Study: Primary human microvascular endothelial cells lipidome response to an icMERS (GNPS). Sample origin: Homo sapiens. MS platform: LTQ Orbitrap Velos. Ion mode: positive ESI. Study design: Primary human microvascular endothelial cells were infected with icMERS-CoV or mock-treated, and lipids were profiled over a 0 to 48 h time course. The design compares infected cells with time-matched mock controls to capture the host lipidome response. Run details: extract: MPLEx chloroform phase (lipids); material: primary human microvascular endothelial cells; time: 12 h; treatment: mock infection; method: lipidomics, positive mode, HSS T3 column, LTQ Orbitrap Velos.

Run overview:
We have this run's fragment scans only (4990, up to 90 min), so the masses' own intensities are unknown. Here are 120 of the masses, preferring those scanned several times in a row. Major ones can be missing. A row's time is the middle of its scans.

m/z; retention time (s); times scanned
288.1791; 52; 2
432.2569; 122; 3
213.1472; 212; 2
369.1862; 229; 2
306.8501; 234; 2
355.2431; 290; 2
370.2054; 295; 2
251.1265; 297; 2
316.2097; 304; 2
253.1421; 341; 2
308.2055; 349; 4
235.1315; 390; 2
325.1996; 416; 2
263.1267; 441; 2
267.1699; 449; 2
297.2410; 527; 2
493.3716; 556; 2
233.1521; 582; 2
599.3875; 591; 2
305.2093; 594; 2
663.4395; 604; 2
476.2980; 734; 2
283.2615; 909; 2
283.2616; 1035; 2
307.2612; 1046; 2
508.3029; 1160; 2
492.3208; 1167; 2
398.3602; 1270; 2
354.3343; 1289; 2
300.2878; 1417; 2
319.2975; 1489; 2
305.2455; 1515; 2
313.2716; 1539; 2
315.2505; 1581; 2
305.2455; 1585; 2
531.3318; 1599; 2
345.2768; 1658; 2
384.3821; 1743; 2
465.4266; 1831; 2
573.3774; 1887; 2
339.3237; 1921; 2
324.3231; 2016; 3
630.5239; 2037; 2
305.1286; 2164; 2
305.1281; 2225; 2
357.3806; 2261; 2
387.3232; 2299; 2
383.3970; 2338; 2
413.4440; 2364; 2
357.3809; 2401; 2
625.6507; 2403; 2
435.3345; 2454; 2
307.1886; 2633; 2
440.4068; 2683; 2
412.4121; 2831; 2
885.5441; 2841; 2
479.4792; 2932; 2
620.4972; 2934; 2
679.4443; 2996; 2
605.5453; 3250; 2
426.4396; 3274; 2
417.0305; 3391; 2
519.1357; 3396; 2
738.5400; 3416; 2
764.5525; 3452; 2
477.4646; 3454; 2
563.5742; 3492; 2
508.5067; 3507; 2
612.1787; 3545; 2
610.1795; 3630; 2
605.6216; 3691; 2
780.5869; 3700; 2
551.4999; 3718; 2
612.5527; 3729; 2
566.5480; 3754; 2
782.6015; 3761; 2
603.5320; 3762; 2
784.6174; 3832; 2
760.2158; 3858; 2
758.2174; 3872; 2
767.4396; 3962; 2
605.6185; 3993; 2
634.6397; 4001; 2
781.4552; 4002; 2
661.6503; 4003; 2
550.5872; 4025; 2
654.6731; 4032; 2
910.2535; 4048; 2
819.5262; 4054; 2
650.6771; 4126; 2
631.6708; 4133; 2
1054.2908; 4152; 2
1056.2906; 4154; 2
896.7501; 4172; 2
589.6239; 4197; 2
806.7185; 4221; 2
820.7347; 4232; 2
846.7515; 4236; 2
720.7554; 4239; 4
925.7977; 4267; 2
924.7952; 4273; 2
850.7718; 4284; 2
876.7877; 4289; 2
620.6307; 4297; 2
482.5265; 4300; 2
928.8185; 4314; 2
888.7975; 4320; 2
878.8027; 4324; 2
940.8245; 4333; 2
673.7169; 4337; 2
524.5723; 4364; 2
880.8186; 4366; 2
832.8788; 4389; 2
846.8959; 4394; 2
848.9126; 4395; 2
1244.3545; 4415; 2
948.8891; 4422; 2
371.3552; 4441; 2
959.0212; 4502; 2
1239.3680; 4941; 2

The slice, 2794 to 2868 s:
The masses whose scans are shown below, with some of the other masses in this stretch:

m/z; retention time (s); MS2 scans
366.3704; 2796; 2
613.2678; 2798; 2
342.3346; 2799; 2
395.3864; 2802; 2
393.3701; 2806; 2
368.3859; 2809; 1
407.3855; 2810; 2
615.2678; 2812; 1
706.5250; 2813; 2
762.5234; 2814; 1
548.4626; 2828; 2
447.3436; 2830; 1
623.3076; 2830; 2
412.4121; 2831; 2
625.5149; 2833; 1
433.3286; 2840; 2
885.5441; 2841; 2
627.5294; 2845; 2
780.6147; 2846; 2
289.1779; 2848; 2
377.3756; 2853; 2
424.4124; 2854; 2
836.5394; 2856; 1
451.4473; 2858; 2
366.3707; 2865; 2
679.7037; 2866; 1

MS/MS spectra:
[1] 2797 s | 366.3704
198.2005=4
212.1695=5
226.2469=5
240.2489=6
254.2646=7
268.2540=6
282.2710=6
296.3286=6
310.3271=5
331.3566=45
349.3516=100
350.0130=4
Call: Tentative composition C24H48NO+. Some main peaks are unassigned, so the spectrum may be mixed.

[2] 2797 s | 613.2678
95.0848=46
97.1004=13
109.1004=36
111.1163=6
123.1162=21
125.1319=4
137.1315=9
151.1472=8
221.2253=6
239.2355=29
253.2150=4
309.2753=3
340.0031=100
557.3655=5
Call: By mass alone: 151.1472 C11H19+, 137.1315 C10H17+, 123.1162 C9H15+, 111.1163 C8H15+, 109.1004 C8H13+, 97.1004 C7H13+, 95.0848 C7H11+. Ranked ion formulas (unconfirmed): C27H41N4O12+ 0.08.

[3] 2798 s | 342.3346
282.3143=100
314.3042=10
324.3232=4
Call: C21H44NO2+; most likely C21H43NO2 as [M+H]+. No structure assigned. Estimated probability 0.85.
Structure candidates for C21H43NO2 [M+H]+, most likely first:
- 3-(octadecylamino)propanoic acid, CCCCCCCCCCCCCCCCCCNCCC(=O)O (28%)
- none of these (72%)
Assigned peaks:
- m/z 314.3042 C19H40NO2+
- m/z 282.3143 C19H40N+

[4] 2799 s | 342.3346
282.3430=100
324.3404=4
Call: Ion formula C21H44NO2+; adduct and structure open. This scan alone may not settle the call. Some main peaks are unassigned, so the spectrum may be mixed.

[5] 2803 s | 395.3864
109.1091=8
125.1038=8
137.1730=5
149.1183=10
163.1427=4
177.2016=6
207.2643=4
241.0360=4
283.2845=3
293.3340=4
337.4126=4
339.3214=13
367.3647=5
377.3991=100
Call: Ion formula C26H51O2+; adduct and structure open. This scan alone may not settle the call. Some main peaks are unassigned, so the spectrum may be mixed.

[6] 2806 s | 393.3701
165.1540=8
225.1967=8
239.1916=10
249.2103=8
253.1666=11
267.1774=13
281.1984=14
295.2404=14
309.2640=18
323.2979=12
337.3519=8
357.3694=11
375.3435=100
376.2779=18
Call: Tentative composition C26H49O2+. This scan alone may not settle the call. Some main peaks are unassigned, so the spectrum may be mixed.

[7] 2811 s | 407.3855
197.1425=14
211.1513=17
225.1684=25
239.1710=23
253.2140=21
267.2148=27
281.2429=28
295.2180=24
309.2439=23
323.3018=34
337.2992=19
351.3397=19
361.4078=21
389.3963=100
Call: Ion formula C27H51O2+; adduct and structure open. This scan alone may not settle the call. Some main peaks are unassigned, so the spectrum may be mixed.

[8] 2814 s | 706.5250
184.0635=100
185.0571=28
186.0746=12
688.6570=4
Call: Ranked ion formulas (unconfirmed): C38H78NO6P2+ 0.31.

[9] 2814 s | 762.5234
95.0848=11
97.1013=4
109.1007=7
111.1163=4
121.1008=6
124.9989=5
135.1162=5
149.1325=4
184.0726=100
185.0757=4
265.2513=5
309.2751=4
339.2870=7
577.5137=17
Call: C40H77NO10P+; most likely C40H76NO10P as [M+H]+. No structure assigned. Estimated probability 0.95. Class: Glycerophospholipids.
Assigned peaks:
- m/z 339.2870 C21H39O3+
- m/z 265.2513 C18H33O+
- m/z 184.0726 C5H15NO4P+
- m/z 135.1162 C10H15+
- m/z 124.9989 C2H6O4P+
- m/z 121.1008 C9H13+
- m/z 111.1163 C8H15+
- m/z 109.1007 C8H13+
- m/z 97.1013 C7H13+
- m/z 95.0848 C7H11+

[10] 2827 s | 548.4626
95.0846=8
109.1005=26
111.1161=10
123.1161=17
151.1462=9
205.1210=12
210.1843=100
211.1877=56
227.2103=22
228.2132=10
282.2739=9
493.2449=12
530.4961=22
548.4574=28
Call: Tentative composition C34H62NO4+. This scan alone may not settle the call. Estimated probability 0.61.
Assigned peaks:
- m/z 210.1843 C13H24NO+
- m/z 205.1210 C13H17O2+
- m/z 123.1161 C9H15+
- m/z 111.1161 C8H15+
- m/z 109.1005 C8H13+
- m/z 95.0846 C7H11+

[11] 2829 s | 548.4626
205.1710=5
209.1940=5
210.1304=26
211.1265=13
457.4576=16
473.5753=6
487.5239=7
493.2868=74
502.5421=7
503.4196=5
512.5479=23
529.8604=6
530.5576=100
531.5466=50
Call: Tentative composition C34H62NO4+. This scan alone may not settle the call. Some main peaks are unassigned, so the spectrum may be mixed.

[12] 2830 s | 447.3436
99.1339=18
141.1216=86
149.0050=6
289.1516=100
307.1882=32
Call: Tentative composition C28H47O4+. Some main peaks are unassigned, so the spectrum may be mixed.

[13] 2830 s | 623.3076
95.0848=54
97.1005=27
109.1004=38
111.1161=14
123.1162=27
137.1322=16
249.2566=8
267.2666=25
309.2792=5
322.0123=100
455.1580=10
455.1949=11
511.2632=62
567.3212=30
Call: By mass alone: 137.1322 C10H17+, 123.1162 C9H15+, 111.1161 C8H15+, 109.1004 C8H13+, 97.1005 C7H13+, 95.0848 C7H11+.

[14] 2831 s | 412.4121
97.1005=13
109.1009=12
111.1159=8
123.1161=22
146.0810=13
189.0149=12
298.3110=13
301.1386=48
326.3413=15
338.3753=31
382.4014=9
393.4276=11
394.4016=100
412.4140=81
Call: Tentative composition C26H54NO2+. This scan alone may not settle the call. Estimated probability 0.78.
Assigned peaks:
- m/z 412.4140 C26H54NO2+ (precursor)
- m/z 394.4016 C26H52NO+
- m/z 382.4014 C25H52NO+
- m/z 338.3753 C23H48N+
- m/z 326.3413 C21H44NO+
- m/z 123.1161 C9H15+
- m/z 111.1159 C8H15+
- m/z 109.1009 C8H13+
- m/z 97.1005 C7H13+

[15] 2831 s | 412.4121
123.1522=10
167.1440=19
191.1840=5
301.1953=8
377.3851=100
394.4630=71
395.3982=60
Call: Tentative composition C26H54NO2+. This scan alone may not settle the call. Some main peaks are unassigned, so the spectrum may be mixed.

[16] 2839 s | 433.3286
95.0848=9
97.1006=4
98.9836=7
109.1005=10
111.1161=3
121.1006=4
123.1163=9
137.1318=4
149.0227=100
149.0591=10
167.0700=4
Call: C27H45O4+; most likely C27H44O4 as [M+H]+. No structure assigned. Estimated probability 0.84.
Assigned peaks:
- m/z 167.0700 C9H11O3+
- m/z 149.0591 C9H9O2+
- m/z 149.0227 C8H5O3+
- m/z 137.1318 C10H17+
- m/z 123.1163 C9H15+
- m/z 121.1006 C9H13+
- m/z 109.1005 C8H13+
- m/z 97.1006 C7H13+
- m/z 95.0848 C7H11+

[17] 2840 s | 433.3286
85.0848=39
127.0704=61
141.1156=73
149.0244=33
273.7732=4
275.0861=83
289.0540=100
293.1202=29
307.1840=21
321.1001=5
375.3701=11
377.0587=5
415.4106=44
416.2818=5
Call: Ion formula C27H45O4+; adduct and structure open. This scan alone may not settle the call. Some main peaks are unassigned, so the spectrum may be mixed.

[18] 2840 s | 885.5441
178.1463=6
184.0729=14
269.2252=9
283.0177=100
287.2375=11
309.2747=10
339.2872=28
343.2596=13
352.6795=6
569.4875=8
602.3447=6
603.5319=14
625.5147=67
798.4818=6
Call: Tentative composition C47H82O13P+. This scan alone may not settle the call.

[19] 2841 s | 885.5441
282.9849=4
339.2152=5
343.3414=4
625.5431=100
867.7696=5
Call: C47H82O13P+; most likely C47H81O13P as [M+H]+. No structure assigned. Estimated probability 0.89. Class: Glycerophospholipids. This scan alone may not settle the call.
Assigned peaks:
- m/z 339.2152 C19H31O5+

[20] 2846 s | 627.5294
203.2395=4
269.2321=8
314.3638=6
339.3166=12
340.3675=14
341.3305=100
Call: Ion formula C41H71O4+; adduct and structure open. This scan alone may not settle the call. Some main peaks are unassigned, so the spectrum may be mixed.

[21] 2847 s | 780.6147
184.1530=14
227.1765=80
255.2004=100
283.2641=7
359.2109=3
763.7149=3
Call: Ion formula C42H86NO11+; adduct and structure open. This scan alone may not settle the call.

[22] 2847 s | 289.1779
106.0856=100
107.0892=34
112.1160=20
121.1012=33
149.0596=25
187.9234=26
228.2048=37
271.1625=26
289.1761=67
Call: Tentative composition C18H25O3+. Another ion of the same compound would help confirm this.

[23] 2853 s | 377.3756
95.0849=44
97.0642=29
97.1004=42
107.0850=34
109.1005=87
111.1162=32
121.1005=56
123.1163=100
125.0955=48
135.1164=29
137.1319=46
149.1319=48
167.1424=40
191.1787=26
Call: Tentative composition C26H49O+. Estimated probability 0.81.
Assigned peaks:
- m/z 191.1787 C14H23+
- m/z 167.1424 C11H19O+
- m/z 149.1319 C11H17+
- m/z 137.1319 C10H17+
- m/z 135.1164 C10H15+
- m/z 125.0955 C8H13O+
- m/z 123.1163 C9H15+
- m/z 121.1005 C9H13+
- m/z 111.1162 C8H15+
- m/z 109.1005 C8H13+
- m/z 107.0850 C8H11+
- m/z 97.1004 C7H13+
- m/z 97.0642 C6H9O+
- m/z 95.0849 C7H11+

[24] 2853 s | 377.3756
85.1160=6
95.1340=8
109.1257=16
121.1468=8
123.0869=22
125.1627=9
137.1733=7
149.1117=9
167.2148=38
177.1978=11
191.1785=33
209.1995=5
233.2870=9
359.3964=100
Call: Tentative composition C26H49O+. This scan alone may not settle the call. Some main peaks are unassigned, so the spectrum may be mixed.

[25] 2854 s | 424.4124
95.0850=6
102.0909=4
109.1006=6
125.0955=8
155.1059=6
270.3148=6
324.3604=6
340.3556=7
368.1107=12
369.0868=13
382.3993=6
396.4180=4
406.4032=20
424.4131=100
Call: Tentative composition C27H54NO2+. Another ion of the same compound would help confirm this. Estimated probability 0.75.
Assigned peaks:
- m/z 424.4131 C27H54NO2+ (precursor)
- m/z 406.4032 C27H52NO+
- m/z 396.4180 C26H54NO+
- m/z 340.3556 C22H46NO+
- m/z 324.3604 C22H46N+
- m/z 270.3148 C18H40N+
- m/z 155.1059 C9H15O2+
- m/z 125.0955 C8H13O+
- m/z 109.1006 C8H13+
- m/z 95.0850 C7H11+

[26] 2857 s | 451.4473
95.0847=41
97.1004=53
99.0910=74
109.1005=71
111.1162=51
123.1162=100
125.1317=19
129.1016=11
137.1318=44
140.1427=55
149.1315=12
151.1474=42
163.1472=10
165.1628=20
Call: By mass alone: 165.1628 C12H21+, 163.1472 C12H19+, 151.1474 C11H19+, 149.1315 C11H17+, 140.1427 C9H18N+, 137.1318 C10H17+, 129.1016 C6H13N2O+, 125.1317 C9H17+, 123.1162 C9H15+, 111.1162 C8H15+, 109.1005 C8H13+, 99.0910 C5H11N2+, 97.1004 C7H13+, 95.0847 C7H11+.

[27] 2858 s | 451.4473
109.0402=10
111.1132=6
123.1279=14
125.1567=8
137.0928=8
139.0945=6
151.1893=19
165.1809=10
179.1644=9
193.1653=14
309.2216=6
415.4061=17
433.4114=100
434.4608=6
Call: Tentative composition C30H59O2+. This scan alone may not settle the call. Some main peaks are unassigned, so the spectrum may be mixed.

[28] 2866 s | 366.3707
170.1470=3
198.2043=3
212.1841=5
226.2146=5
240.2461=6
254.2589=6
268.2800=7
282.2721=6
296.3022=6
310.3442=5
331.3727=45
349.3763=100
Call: Ion formula C24H48NO+; adduct and structure open. This scan alone may not settle the call. Some main peaks are unassigned, so the spectrum may be mixed.

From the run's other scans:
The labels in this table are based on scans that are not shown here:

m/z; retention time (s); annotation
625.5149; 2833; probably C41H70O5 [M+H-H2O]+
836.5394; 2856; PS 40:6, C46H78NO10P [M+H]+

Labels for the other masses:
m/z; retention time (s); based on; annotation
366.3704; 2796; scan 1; tentatively C24H48NO+ (the spectrum may be mixed)
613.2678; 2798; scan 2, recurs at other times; unassigned (perhaps background, or a peak's tail)
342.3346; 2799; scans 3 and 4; probably C21H43NO2 [M+H]+
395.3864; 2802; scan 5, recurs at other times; probably C26H51O2+ (the spectrum may be mixed) (perhaps background, or a peak's tail)
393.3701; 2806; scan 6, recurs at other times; tentatively C26H49O2+ (the spectrum may be mixed) (perhaps background, or a peak's tail)
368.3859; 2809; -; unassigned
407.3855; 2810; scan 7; probably C27H51O2+ (the spectrum may be mixed)
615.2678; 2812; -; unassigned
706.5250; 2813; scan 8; unassigned
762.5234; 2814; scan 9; probably C40H76NO10P [M+H]+
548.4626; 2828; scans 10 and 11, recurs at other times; tentatively C34H62NO4+ (perhaps background, or a peak's tail)
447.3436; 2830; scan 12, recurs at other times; tentatively C28H47O4+ (the spectrum may be mixed) (perhaps background, or a peak's tail)
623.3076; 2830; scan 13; unassigned
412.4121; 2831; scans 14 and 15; tentatively C26H54NO2+
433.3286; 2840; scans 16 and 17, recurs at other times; probably C27H44O4 [M+H]+ (perhaps background, or a peak's tail)
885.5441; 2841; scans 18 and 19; probably C47H81O13P [M+H]+
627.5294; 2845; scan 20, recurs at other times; probably C41H71O4+ (the spectrum may be mixed) (perhaps background, or a peak's tail)
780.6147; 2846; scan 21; probably C42H86NO11+
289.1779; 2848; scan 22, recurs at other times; tentatively C18H25O3+ (perhaps background, or a peak's tail)
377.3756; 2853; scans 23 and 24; tentatively C26H49O+
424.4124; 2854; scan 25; tentatively C27H54NO2+
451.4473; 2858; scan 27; tentatively C30H59O2+ (the spectrum may be mixed)
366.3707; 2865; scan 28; probably C24H48NO+ (the spectrum may be mixed)
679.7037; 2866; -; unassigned